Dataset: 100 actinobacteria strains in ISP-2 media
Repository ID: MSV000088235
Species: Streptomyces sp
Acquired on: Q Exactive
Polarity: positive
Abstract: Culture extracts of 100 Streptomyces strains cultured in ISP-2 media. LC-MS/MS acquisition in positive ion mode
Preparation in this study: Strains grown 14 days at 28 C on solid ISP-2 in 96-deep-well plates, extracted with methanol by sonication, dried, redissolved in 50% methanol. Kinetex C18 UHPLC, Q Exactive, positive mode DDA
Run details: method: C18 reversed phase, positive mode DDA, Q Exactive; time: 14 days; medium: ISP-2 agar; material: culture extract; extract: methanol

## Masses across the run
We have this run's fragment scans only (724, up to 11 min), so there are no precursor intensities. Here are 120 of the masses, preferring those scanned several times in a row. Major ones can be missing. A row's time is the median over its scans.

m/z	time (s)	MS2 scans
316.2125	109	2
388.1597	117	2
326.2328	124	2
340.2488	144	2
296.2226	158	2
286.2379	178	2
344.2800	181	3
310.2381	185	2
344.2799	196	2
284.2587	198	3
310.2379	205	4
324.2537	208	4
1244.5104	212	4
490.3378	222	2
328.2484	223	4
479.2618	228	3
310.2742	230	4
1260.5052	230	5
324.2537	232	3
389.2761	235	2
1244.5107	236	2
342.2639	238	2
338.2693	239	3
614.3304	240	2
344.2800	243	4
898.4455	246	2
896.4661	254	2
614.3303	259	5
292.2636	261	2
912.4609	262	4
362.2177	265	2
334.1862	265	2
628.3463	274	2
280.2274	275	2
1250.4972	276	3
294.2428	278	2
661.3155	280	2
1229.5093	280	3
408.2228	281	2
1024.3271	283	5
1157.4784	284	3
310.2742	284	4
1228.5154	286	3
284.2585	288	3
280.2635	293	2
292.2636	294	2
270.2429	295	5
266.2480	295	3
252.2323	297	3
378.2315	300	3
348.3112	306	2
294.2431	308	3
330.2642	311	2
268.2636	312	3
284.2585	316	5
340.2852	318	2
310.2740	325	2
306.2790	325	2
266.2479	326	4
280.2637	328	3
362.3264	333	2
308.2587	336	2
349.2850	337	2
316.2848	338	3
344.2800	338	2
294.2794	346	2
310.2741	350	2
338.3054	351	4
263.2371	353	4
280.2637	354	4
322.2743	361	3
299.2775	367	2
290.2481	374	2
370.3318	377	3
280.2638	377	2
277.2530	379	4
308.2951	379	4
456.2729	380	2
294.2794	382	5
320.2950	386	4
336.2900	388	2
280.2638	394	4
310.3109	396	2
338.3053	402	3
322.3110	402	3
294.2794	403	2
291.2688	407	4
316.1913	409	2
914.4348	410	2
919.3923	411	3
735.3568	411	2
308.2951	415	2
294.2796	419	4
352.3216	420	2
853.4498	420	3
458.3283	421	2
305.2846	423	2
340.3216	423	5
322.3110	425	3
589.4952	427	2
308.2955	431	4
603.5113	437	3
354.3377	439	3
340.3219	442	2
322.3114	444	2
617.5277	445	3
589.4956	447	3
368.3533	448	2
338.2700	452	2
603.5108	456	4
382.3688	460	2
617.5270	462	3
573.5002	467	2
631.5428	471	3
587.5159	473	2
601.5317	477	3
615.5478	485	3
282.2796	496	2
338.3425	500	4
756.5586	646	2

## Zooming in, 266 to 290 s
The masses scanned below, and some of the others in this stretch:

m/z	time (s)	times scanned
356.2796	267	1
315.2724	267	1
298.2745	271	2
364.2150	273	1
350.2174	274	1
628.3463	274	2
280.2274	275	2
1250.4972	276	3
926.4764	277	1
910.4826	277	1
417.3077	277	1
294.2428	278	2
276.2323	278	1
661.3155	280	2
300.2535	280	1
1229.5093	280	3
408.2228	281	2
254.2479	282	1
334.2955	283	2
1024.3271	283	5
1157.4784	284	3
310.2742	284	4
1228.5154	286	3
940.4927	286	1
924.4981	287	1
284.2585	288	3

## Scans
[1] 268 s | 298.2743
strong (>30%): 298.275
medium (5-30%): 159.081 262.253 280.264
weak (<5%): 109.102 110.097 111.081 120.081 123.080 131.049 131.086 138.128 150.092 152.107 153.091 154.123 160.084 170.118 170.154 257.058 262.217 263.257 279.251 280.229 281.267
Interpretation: Likely formula C18H35NO2 ([M+H]+, ion C18H36NO2+). (p = 0.74).
Candidates for C18H35NO2 [M+H]+, with the chance of each:
Cassine, CC(=O)CCCCCCCCCCC1CCC(O)C(C)N1 (0.32)
Lepadin D, CCCC(O)CCCCC1CCCC2NC(C)C(O)CC12 (0.08)
8-(3-octylaziridin-2-yl)octanoic acid, CCCCCCCCC1NC1CCCCCCCC(=O)O (0.06)
CC(=O)C(C)CCCCCCCCC1CCC(O)C(C)N1 (0.05)
other (0.49)
Annotated peaks:
131.086 C10H11+
153.091 C9H13O2+
154.123 C9H16NO+ loss of C9H20O
170.154 C10H20NO+ loss of C8H16O
262.253 C18H32N+ loss of 2 H2O
280.264 C18H34NO+ loss of H2O
298.275 precursor

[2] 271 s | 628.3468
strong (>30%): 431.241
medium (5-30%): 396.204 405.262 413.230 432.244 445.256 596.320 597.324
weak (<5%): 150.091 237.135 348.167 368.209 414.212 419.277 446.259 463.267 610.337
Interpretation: Ion formula probably C31H46N7O7+. This scan alone may not settle the call. (p = 0.77).
Annotated peaks:
237.135 C11H17N4O2+
596.320 C30H42N7O6+ loss of CH4O

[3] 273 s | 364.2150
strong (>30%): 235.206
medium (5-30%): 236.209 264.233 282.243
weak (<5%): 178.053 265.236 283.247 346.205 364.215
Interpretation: Tentative formulas, best first: C17H34NO5S+, score 0.87. Top candidate: [M+H]+ of C17H33NO5S. Under C17H34NO5S+: assigned product ions: 346.205 C17H32NO4S+, 282.243 C17H32NO2+, 264.233 C17H30NO+, 235.206 C16H27O+, 178.053 C6H12NO3S+.

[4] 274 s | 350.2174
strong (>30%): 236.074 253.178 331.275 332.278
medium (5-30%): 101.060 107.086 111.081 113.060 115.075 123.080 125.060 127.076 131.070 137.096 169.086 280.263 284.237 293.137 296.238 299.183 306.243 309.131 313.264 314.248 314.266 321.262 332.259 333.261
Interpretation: Small ions: 137.096 C9H13O+, 131.070 C6H11O3+, 127.076 C7H11O2+, 125.060 C7H9O2+, 123.080 C8H11O+, 113.060 C6H9O2+, 111.081 C7H11O+, 107.086 C8H11+, 101.060 C5H9O2+.

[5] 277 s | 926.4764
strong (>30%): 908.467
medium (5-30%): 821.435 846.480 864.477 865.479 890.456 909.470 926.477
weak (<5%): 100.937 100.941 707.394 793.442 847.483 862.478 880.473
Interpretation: Mass differences fit H2O to 908.467, 2 H2O to 890.456.

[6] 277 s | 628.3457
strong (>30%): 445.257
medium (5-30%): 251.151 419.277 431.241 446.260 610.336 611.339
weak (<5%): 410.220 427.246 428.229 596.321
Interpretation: Ion formula probably C31H46N7O7+. (p = 0.83). Likely class: Carboxylic acids and derivatives.
Annotated peaks:
251.151 C12H19N4O2+
610.336 C31H44N7O6+ loss of H2O

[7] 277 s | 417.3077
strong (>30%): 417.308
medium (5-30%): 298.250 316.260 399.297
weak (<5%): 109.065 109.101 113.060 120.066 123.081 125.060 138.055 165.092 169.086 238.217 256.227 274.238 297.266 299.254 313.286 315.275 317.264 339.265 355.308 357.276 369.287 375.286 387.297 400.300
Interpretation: Tentative formulas, best first: C20H41N4O5+, score 0.62. Top candidate: [M+H]+ of C20H40N4O5. Under C20H41N4O5+: fragments: 399.297 C20H39N4O4+, 375.286 C19H39N2O5+, 357.276 C19H37N2O4+, 355.308 C19H39N4O2+, 316.260 C16H34N3O3+, 315.275 C16H35N4O2+, 298.250 C16H32N3O2+, 297.266 C16H33N4O+, 256.227 C15H30NO2+, 238.217 C15H28NO+, 123.081 C8H11O+, 120.066 C4H10NO3+. Mass differences fit H2O to 399.297.

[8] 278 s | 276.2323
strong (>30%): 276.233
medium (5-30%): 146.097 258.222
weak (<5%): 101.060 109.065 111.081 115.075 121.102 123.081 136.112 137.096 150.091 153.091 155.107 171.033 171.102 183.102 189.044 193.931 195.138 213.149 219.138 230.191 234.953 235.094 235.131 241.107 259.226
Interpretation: Likely formula C18H29NO ([M+H]+, ion C18H30NO+). (p = 0.77).
Annotated peaks:
109.065 C7H9O+ loss of C11H21N
111.081 C7H11O+ loss of C11H19N
121.102 C9H13+ loss of C9H17NO
123.081 C8H11O+ loss of C10H19N
136.112 C9H14N+ loss of C9H16O
137.096 C9H13O+ loss of C9H17N
146.097 C10H12N+ loss of C8H18O
150.091 C9H12NO+ loss of C9H18
230.191 C16H24N+ loss of C2H6O
258.222 C18H28N+ loss of H2O
276.233 precursor

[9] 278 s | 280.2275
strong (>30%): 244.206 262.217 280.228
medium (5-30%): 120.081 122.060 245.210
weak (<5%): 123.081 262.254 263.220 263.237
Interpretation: Ion formula C17H30NO2+; adduct and structure open. (p = 0.99).
Annotated peaks:
120.081 C8H10N+ loss of C9H20O2
122.060 C7H8NO+ loss of C10H22O
244.206 C17H26N+ loss of 2 H2O
262.217 C17H28NO+ loss of H2O
280.228 precursor

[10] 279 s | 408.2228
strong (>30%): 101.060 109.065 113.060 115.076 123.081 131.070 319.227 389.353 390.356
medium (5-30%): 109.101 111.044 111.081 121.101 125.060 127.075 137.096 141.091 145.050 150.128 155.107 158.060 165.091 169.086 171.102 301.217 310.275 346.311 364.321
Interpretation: Likely formula C18H30O9 ([M+NH4]+, ion C18H34NO9+). (p = 0.73).
Annotated peaks:
101.060 C5H9O2+
109.065 C7H9O+
109.101 C8H13+
111.044 C6H7O2+
111.081 C7H11O+
113.060 C6H9O2+
115.076 C6H11O2+
121.101 C9H13+
123.081 C8H11O+
125.060 C7H9O2+
127.075 C7H11O2+
131.070 C6H11O3+
137.096 C9H13O+
141.091 C8H13O2+
145.050 C6H9O4+
150.128 C10H16N+
155.107 C9H15O2+
158.060 C10H8NO+
165.091 C10H13O2+
169.086 C9H13O3+
171.102 C9H15O3+

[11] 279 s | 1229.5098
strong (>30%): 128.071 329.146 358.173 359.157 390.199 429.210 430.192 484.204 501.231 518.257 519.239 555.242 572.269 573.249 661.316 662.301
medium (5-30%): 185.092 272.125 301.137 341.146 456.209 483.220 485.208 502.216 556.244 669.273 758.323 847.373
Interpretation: Small ions: 128.071 C6H10NO2+.

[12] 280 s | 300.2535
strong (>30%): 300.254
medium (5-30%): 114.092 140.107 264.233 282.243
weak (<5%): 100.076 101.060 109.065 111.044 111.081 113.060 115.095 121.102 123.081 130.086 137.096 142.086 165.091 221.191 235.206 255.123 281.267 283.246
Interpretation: Likely formula C17H33NO3 ([M+H]+, ion C17H34NO3+). (p = 0.88).
Annotated peaks:
100.076 C5H10NO+
114.092 C6H12NO+ loss of C11H22O2
123.081 C8H11O+
130.086 C6H12NO2+ loss of C11H22O
140.107 C8H14NO+ loss of C9H20O2
142.086 C7H12NO2+ loss of C10H22O
264.233 C17H30NO+ loss of 2 H2O
282.243 C17H32NO2+ loss of H2O
300.254 precursor

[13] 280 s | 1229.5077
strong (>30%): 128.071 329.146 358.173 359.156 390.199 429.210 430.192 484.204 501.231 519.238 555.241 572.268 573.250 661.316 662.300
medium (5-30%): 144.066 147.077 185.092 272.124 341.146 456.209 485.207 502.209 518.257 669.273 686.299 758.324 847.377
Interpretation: Small ions: 144.066 C6H10NO3+, 128.071 C6H10NO2+.

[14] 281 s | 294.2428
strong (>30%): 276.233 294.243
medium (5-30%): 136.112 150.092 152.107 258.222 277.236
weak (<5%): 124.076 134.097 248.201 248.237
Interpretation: Ion formula C18H32NO2+; adduct and structure open. (p = 1.00).
Annotated peaks:
134.097 C9H12N+ loss of C9H20O2
136.112 C9H14N+ loss of C9H18O2
150.092 C9H12NO+ loss of C9H20O
152.107 C9H14NO+ loss of C9H18O
258.222 C18H28N+ loss of 2 H2O
276.233 C18H30NO+ loss of H2O
294.243 precursor

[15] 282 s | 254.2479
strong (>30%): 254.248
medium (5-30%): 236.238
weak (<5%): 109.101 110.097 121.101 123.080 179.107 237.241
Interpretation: Ion formula C16H32NO+; adduct and structure open. (p = 0.98).
Annotated peaks:
236.238 C16H30N+ loss of H2O
254.248 precursor

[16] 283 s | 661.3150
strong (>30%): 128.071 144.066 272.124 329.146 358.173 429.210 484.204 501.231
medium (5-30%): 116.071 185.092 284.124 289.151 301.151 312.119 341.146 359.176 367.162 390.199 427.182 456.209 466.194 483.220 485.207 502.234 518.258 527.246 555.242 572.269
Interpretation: Likely formula C26H44N8O12 ([M+H]+, ion C26H45N8O12+). (p = 0.95). Likely class: Carboxylic acids and derivatives.
Annotated peaks:
116.071 C5H10NO2+
128.071 C6H10NO2+
144.066 C6H10NO3+
185.092 C8H13N2O3+
390.199 C15H28N5O7+
484.204 C20H30N5O9+ loss of C6H15N3O3
527.246 C22H35N6O9+ loss of C4H10N2O3
555.242 C23H35N6O10+ loss of C3H10N2O2
572.269 C23H38N7O10+ loss of C3H7NO2

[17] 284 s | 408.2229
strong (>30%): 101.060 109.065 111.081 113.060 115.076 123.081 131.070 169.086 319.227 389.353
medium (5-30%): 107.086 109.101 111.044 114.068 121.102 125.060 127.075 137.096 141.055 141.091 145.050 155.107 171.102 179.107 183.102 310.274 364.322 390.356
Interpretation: Likely formula C18H30O9 ([M+NH4]+, ion C18H34NO9+). (p = 0.75).
Annotated peaks:
101.060 C5H9O2+
107.086 C8H11+
109.065 C7H9O+
109.101 C8H13+
111.044 C6H7O2+
111.081 C7H11O+
113.060 C6H9O2+
115.076 C6H11O2+
121.102 C9H13+
123.081 C8H11O+
125.060 C7H9O2+
127.075 C7H11O2+
131.070 C6H11O3+
137.096 C9H13O+
141.055 C7H9O3+
141.091 C8H13O2+
145.050 C6H9O4+
155.107 C9H15O2+
169.086 C9H13O3+
171.102 C9H15O3+
179.107 C11H15O2+
183.102 C10H15O3+

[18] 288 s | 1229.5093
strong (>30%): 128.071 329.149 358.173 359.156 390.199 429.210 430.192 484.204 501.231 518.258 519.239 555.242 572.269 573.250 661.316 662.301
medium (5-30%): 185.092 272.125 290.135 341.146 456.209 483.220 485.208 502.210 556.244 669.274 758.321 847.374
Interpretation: Small ions: 128.071 C6H10NO2+.

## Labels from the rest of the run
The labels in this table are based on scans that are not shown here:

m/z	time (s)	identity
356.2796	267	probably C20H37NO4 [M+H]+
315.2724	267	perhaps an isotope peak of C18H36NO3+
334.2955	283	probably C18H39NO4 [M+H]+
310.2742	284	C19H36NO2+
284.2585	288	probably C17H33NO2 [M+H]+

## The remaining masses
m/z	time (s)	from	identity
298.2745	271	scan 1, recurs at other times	probably C18H35NO2 [M+H]+ (perhaps background, or a peak's tail)
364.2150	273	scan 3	unknown
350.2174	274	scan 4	unknown
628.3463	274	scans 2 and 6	tentatively C31H46N7O7+
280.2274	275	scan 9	C17H30NO2+
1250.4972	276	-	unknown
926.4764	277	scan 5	unknown
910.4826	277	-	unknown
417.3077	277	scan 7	unknown
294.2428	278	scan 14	C18H32NO2+
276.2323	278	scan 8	probably C18H29NO [M+H]+
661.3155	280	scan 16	probably C26H44N8O12 [M+H]+
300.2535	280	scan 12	probably C17H33NO3 [M+H]+
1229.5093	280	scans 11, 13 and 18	unknown
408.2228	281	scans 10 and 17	probably C18H30O9 [M+NH4]+
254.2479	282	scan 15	C16H32NO+
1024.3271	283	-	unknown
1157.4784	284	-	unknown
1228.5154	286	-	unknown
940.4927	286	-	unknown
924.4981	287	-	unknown